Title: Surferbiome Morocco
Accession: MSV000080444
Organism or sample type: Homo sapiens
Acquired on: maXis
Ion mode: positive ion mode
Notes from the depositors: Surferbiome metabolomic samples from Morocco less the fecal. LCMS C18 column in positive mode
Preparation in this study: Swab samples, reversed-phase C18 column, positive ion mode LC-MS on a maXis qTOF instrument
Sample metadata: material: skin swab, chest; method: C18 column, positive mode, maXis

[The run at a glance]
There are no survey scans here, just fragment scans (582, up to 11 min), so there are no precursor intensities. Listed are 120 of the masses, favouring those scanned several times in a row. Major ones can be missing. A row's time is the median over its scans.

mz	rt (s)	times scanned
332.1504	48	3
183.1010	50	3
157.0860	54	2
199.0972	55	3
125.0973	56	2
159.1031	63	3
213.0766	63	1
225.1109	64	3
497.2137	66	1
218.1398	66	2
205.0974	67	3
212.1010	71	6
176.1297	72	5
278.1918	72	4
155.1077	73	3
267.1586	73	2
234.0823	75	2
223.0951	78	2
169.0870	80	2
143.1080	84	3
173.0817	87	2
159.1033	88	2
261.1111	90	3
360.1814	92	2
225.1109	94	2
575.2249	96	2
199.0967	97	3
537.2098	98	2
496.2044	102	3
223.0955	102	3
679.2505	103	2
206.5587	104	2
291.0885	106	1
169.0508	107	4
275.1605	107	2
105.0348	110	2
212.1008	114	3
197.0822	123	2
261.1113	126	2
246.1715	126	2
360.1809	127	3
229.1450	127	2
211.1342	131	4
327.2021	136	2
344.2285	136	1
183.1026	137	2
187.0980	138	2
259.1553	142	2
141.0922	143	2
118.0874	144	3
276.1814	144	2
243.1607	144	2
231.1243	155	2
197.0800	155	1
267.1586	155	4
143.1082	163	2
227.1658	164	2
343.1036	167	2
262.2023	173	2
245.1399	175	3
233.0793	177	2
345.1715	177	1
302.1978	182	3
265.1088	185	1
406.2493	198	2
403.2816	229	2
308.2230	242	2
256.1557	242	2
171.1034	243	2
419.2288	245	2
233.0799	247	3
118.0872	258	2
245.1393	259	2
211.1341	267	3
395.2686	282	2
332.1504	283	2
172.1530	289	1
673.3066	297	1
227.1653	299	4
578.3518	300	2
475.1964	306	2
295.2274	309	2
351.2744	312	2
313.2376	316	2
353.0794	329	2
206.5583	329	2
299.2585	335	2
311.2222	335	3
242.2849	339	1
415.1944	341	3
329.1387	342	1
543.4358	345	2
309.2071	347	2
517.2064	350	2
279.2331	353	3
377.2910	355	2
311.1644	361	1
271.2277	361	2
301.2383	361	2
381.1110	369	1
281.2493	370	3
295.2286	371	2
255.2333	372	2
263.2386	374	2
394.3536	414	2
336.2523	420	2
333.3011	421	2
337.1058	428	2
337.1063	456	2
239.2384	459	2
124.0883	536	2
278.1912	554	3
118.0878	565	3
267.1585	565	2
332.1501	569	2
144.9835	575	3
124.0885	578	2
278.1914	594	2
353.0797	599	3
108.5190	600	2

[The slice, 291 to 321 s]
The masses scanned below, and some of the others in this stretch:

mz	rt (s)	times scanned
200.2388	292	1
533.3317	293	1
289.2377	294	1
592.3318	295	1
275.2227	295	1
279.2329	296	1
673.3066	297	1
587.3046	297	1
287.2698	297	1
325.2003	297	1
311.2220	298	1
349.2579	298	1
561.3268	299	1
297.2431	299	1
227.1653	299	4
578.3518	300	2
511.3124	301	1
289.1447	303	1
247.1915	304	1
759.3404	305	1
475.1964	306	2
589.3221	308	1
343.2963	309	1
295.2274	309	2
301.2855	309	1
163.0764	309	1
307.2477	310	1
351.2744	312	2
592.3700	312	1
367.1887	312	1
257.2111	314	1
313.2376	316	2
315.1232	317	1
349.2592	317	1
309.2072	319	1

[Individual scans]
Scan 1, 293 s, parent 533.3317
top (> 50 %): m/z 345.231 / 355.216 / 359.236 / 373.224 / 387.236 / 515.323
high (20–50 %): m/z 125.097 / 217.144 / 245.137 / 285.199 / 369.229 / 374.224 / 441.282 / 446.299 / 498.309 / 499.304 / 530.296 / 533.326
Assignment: Neutral losses: H2O to 515.323. No confident formula. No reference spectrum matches.

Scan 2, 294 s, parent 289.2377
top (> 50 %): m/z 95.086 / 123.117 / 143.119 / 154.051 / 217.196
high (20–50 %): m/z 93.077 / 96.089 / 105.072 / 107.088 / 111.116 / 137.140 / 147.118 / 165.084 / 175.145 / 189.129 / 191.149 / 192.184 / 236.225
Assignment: Ion formula probably C16H33O4+. This scan alone may not settle the call. Much of the strong signal is not assigned to this ion.

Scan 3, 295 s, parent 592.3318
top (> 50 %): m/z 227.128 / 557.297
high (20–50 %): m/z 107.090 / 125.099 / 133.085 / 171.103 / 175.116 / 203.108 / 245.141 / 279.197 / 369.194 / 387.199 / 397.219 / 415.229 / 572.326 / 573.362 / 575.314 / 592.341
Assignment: Neutral losses: HF to 572.326, H2O + NH3 to 557.297. No confident formula. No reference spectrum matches.

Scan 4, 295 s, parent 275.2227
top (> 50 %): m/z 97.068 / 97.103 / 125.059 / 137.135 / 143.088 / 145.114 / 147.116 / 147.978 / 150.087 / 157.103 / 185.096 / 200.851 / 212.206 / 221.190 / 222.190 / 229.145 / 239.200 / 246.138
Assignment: Ion formula probably C15H31O4+. This scan alone may not settle the call. Much of the strong signal is not assigned to this ion.

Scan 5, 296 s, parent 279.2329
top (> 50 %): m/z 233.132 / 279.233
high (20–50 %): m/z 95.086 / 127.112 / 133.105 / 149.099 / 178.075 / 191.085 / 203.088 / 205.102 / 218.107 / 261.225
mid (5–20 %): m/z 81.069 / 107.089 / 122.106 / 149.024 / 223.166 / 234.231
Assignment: Ion formula probably C18H31O2+.

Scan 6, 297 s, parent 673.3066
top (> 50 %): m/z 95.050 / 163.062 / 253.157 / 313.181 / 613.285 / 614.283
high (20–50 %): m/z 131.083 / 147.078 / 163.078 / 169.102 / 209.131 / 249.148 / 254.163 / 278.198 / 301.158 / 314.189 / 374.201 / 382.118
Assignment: Neutral losses: C2H4O2 to 613.285. No confident formula. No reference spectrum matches.

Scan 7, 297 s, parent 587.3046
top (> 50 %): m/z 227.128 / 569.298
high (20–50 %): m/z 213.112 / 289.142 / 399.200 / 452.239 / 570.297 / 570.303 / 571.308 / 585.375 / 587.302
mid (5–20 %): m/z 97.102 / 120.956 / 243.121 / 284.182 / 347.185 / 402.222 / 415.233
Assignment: Neutral losses: H2O to 569.298. By mass alone: 97.102 C7H13+. No confident formula. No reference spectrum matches.

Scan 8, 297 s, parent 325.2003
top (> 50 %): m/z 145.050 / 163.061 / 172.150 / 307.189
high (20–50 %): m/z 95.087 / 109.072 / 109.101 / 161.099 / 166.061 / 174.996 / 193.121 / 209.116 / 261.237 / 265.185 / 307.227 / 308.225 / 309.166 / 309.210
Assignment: Neutral losses: H2O to 307.189. By mass alone: 95.087 C7H11+. No confident formula. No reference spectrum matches.

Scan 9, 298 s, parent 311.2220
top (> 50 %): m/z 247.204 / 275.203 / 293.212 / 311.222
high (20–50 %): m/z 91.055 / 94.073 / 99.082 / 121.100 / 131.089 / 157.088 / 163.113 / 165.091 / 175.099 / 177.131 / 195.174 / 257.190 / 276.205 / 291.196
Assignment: Ion formula probably C18H31O4+. This scan alone may not settle the call.

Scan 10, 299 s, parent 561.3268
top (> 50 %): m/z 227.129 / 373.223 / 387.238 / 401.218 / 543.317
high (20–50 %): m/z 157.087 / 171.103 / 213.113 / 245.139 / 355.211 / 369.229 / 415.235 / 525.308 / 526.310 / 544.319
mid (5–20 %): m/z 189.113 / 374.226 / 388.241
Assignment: Ion formula probably C28H49O11+.
Peak formulas, by exact mass: 543.317: C28H47O10+ loss of H2O; 525.308: C28H45O9+ loss of 2 H2O; 415.235: C21H35O8+; 401.218: C20H33O8+; 387.238: C20H35O7+; 373.223: C19H33O7+; 369.229: C20H33O6+; 245.139: C12H21O5+; 227.129: C12H19O4+; 213.113: C11H17O4+; 189.113: C9H17O4+; 171.103: C9H15O3+; 157.087: C8H13O3+

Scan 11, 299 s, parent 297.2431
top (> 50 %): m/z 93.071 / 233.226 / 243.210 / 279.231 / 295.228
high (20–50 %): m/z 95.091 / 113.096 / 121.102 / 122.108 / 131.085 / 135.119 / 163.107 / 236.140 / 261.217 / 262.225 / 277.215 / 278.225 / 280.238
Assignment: Ion formula probably C18H33O3+.

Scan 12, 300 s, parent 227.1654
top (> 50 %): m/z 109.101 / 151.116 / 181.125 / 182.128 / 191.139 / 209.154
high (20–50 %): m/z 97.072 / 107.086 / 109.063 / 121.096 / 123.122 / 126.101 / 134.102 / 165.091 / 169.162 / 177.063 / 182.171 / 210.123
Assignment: Ion formula C13H23O3+; adduct and structure open. Much of the strong signal is not assigned to this ion.

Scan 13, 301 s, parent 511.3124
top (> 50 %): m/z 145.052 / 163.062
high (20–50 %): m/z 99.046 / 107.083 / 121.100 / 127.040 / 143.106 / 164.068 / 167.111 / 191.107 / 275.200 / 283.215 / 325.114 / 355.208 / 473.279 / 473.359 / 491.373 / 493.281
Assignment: By mass alone: 99.046 C5H7O2+. No confident formula. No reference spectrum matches.

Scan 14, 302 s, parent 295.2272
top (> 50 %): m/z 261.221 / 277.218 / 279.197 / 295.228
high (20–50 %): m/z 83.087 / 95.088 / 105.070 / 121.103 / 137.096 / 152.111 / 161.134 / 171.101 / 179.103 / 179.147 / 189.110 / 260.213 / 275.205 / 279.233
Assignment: Ion formula probably C18H31O3+.

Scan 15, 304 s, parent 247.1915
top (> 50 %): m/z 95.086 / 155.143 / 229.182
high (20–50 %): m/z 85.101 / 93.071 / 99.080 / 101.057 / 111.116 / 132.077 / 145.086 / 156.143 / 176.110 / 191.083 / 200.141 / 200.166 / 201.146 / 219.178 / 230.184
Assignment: Tentatively the lipid MG 10:0 (C13H26O4, [M+H]+).

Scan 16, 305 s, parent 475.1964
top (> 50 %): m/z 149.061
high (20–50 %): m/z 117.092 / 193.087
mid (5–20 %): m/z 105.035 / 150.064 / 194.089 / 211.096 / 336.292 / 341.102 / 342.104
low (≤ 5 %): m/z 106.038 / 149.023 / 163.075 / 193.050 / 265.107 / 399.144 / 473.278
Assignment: Likely formula C25H30O9 ([M+H]+, ion C25H31O9+). Confidence 0.75. Likely class: Benzene and substituted derivatives.
Peak formulas, by exact mass: 341.102: C19H17O6+; 265.107: C14H17O5+; 193.087: C11H13O3+; 193.050: C10H9O4+; 149.061: C9H9O2+; 117.092: C6H13O2+; 105.035: C7H5O+

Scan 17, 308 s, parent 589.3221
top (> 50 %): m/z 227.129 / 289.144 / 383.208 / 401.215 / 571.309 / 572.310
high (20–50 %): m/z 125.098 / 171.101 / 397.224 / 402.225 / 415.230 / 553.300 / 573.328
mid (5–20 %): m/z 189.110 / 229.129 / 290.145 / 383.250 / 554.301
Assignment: Ion formula C29H49O12+; adduct and structure open. This scan alone may not settle the call.

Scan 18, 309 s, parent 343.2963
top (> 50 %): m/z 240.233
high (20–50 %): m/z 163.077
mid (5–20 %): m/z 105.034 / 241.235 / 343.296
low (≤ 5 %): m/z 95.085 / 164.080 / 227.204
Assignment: Ion formula C19H39N2O3+; adduct and structure open. Confidence 1.00. Likely class: Carboxylic acids and derivatives.
Peak formulas, by exact mass: 343.296: precursor; 240.233: C15H30NO+; 163.077: C10H11O2+; 105.034: C7H5O+

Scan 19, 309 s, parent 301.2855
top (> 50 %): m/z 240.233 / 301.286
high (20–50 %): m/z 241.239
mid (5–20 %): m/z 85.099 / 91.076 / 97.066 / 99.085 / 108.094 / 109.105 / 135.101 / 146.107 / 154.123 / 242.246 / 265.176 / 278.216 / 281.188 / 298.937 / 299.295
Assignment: Ion formula probably C17H37N2O2+. Confidence 0.58.
Peak formulas, by exact mass: 301.286: precursor; 240.233: C15H30NO+ loss of C2H7NO; 154.123: C9H16NO+; 97.066: C6H9O+; 91.076: C4H11O2+

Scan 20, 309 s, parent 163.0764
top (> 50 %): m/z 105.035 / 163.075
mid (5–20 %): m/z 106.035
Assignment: Ion formula C10H11O2+; adduct and structure open. Possibly formed in the source. Confidence 1.00.
Peak formulas, by exact mass: 163.075: precursor; 105.035: C7H5O+ loss of C3H6O

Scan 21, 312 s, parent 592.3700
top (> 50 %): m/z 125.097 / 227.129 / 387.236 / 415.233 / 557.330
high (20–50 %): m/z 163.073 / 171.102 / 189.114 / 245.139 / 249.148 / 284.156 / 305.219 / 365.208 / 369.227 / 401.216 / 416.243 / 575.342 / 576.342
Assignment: Ion formula C29H54NO11+; adduct and structure open. This scan alone may not settle the call. Confidence 0.92.
Peak formulas, by exact mass: 576.342: C28H50NO11+ loss of CH4; 575.342: C29H51O11+ loss of NH3; 415.233: C21H35O8+; 401.216: C20H33O8+; 369.227: C20H33O6+; 245.139: C12H21O5+; 227.129: C12H19O4+; 189.114: C9H17O4+; 171.102: C9H15O3+; 125.097: C8H13O+

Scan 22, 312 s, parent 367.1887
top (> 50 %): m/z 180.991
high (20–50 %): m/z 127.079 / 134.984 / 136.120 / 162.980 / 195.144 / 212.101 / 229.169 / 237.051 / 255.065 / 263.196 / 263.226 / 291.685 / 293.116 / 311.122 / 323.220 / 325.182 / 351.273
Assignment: Ion formula probably C16H32O7P+. This scan alone may not settle the call.

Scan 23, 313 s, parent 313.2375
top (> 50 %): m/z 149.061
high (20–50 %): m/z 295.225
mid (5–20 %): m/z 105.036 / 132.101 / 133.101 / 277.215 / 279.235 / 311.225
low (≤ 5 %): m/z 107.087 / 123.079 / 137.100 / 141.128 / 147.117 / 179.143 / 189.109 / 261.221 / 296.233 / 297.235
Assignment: Ion formula C18H33O4+; adduct and structure open. This scan alone may not settle the call. Confidence 0.95.
Peak formulas, by exact mass: 149.061: C9H9O2+; 147.117: C11H15+; 133.101: C10H13+; 107.087: C8H11+; 105.036: C7H5O+

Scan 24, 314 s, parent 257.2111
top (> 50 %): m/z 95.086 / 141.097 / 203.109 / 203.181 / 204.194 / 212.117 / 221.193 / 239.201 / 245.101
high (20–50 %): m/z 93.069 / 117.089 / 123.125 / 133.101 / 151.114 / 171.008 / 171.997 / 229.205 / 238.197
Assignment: Neutral losses: H2O to 239.201, 3 H2O to 203.181. No confident formula. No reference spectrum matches.

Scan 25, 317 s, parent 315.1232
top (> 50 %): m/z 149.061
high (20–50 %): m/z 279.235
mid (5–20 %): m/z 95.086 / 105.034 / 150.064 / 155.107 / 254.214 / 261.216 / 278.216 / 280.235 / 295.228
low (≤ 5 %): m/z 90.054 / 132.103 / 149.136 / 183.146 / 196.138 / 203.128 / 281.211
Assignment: Likely formula C18H18O5 ([M+H]+, ion C18H19O5+). This scan alone may not settle the call. Confidence 0.75.
Peak formulas, by exact mass: 149.061: C9H9O2+; 105.034: C7H5O+; 95.086: C7H11+
Candidates for C18H18O5 [M+H]+, with the chance of each: Diethylene glycol dibenzoate, O=C(OCCOCCOC(=O)c1ccccc1)c1ccccc1 0.30; other 0.70

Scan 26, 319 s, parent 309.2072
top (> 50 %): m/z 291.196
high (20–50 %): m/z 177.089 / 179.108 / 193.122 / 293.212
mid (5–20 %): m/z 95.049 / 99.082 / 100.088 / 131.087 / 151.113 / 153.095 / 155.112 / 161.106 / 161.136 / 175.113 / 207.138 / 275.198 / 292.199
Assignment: Probably FA 18:4;O2, C18H28O4, as [M+H]+. Confidence 0.79.
Peak formulas, by exact mass: 291.196: C18H27O3+ loss of H2O; 207.138: C13H19O2+; 179.108: C11H15O2+; 175.113: C12H15O+; 151.113: C10H15O+; 131.087: C10H11+; 99.082: C6H11O+; 95.049: C6H7O+

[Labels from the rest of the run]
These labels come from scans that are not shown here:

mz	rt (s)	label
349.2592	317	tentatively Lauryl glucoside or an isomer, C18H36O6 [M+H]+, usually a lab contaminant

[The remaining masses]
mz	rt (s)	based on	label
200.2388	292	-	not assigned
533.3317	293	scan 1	not assigned
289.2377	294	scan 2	tentatively C16H33O4+ (the spectrum may be mixed)
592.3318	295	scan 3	not assigned
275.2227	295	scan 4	tentatively C15H31O4+ (the spectrum may be mixed)
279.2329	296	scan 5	tentatively C18H31O2+
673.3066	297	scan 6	not assigned
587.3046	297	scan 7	not assigned
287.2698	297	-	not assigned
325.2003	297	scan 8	not assigned
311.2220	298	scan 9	tentatively C18H31O4+
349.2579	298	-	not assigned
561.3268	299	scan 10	tentatively C28H49O11+
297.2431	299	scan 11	tentatively C18H33O3+
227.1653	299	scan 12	probably C13H23O3+ (the spectrum may be mixed)
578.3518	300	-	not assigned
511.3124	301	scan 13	not assigned
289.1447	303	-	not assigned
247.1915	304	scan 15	tentatively MG 10:0, C13H26O4 [M+H]+
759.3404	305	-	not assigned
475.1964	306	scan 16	probably C25H30O9 [M+H]+
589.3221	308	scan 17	probably C29H49O12+
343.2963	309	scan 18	C19H39N2O3+
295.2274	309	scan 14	tentatively C18H31O3+
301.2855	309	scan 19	tentatively C17H37N2O2+
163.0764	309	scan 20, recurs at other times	C10H11O2+ (perhaps background, or a peak's tail)
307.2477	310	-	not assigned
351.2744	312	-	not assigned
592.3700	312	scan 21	probably C29H54NO11+
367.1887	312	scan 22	tentatively C16H32O7P+
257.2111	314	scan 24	not assigned
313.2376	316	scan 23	probably C18H33O4+
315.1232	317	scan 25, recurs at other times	probably C18H18O5 [M+H]+ (perhaps background, or a peak's tail)
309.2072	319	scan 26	likely FA 18:4;O2, C18H28O4 [M+H]+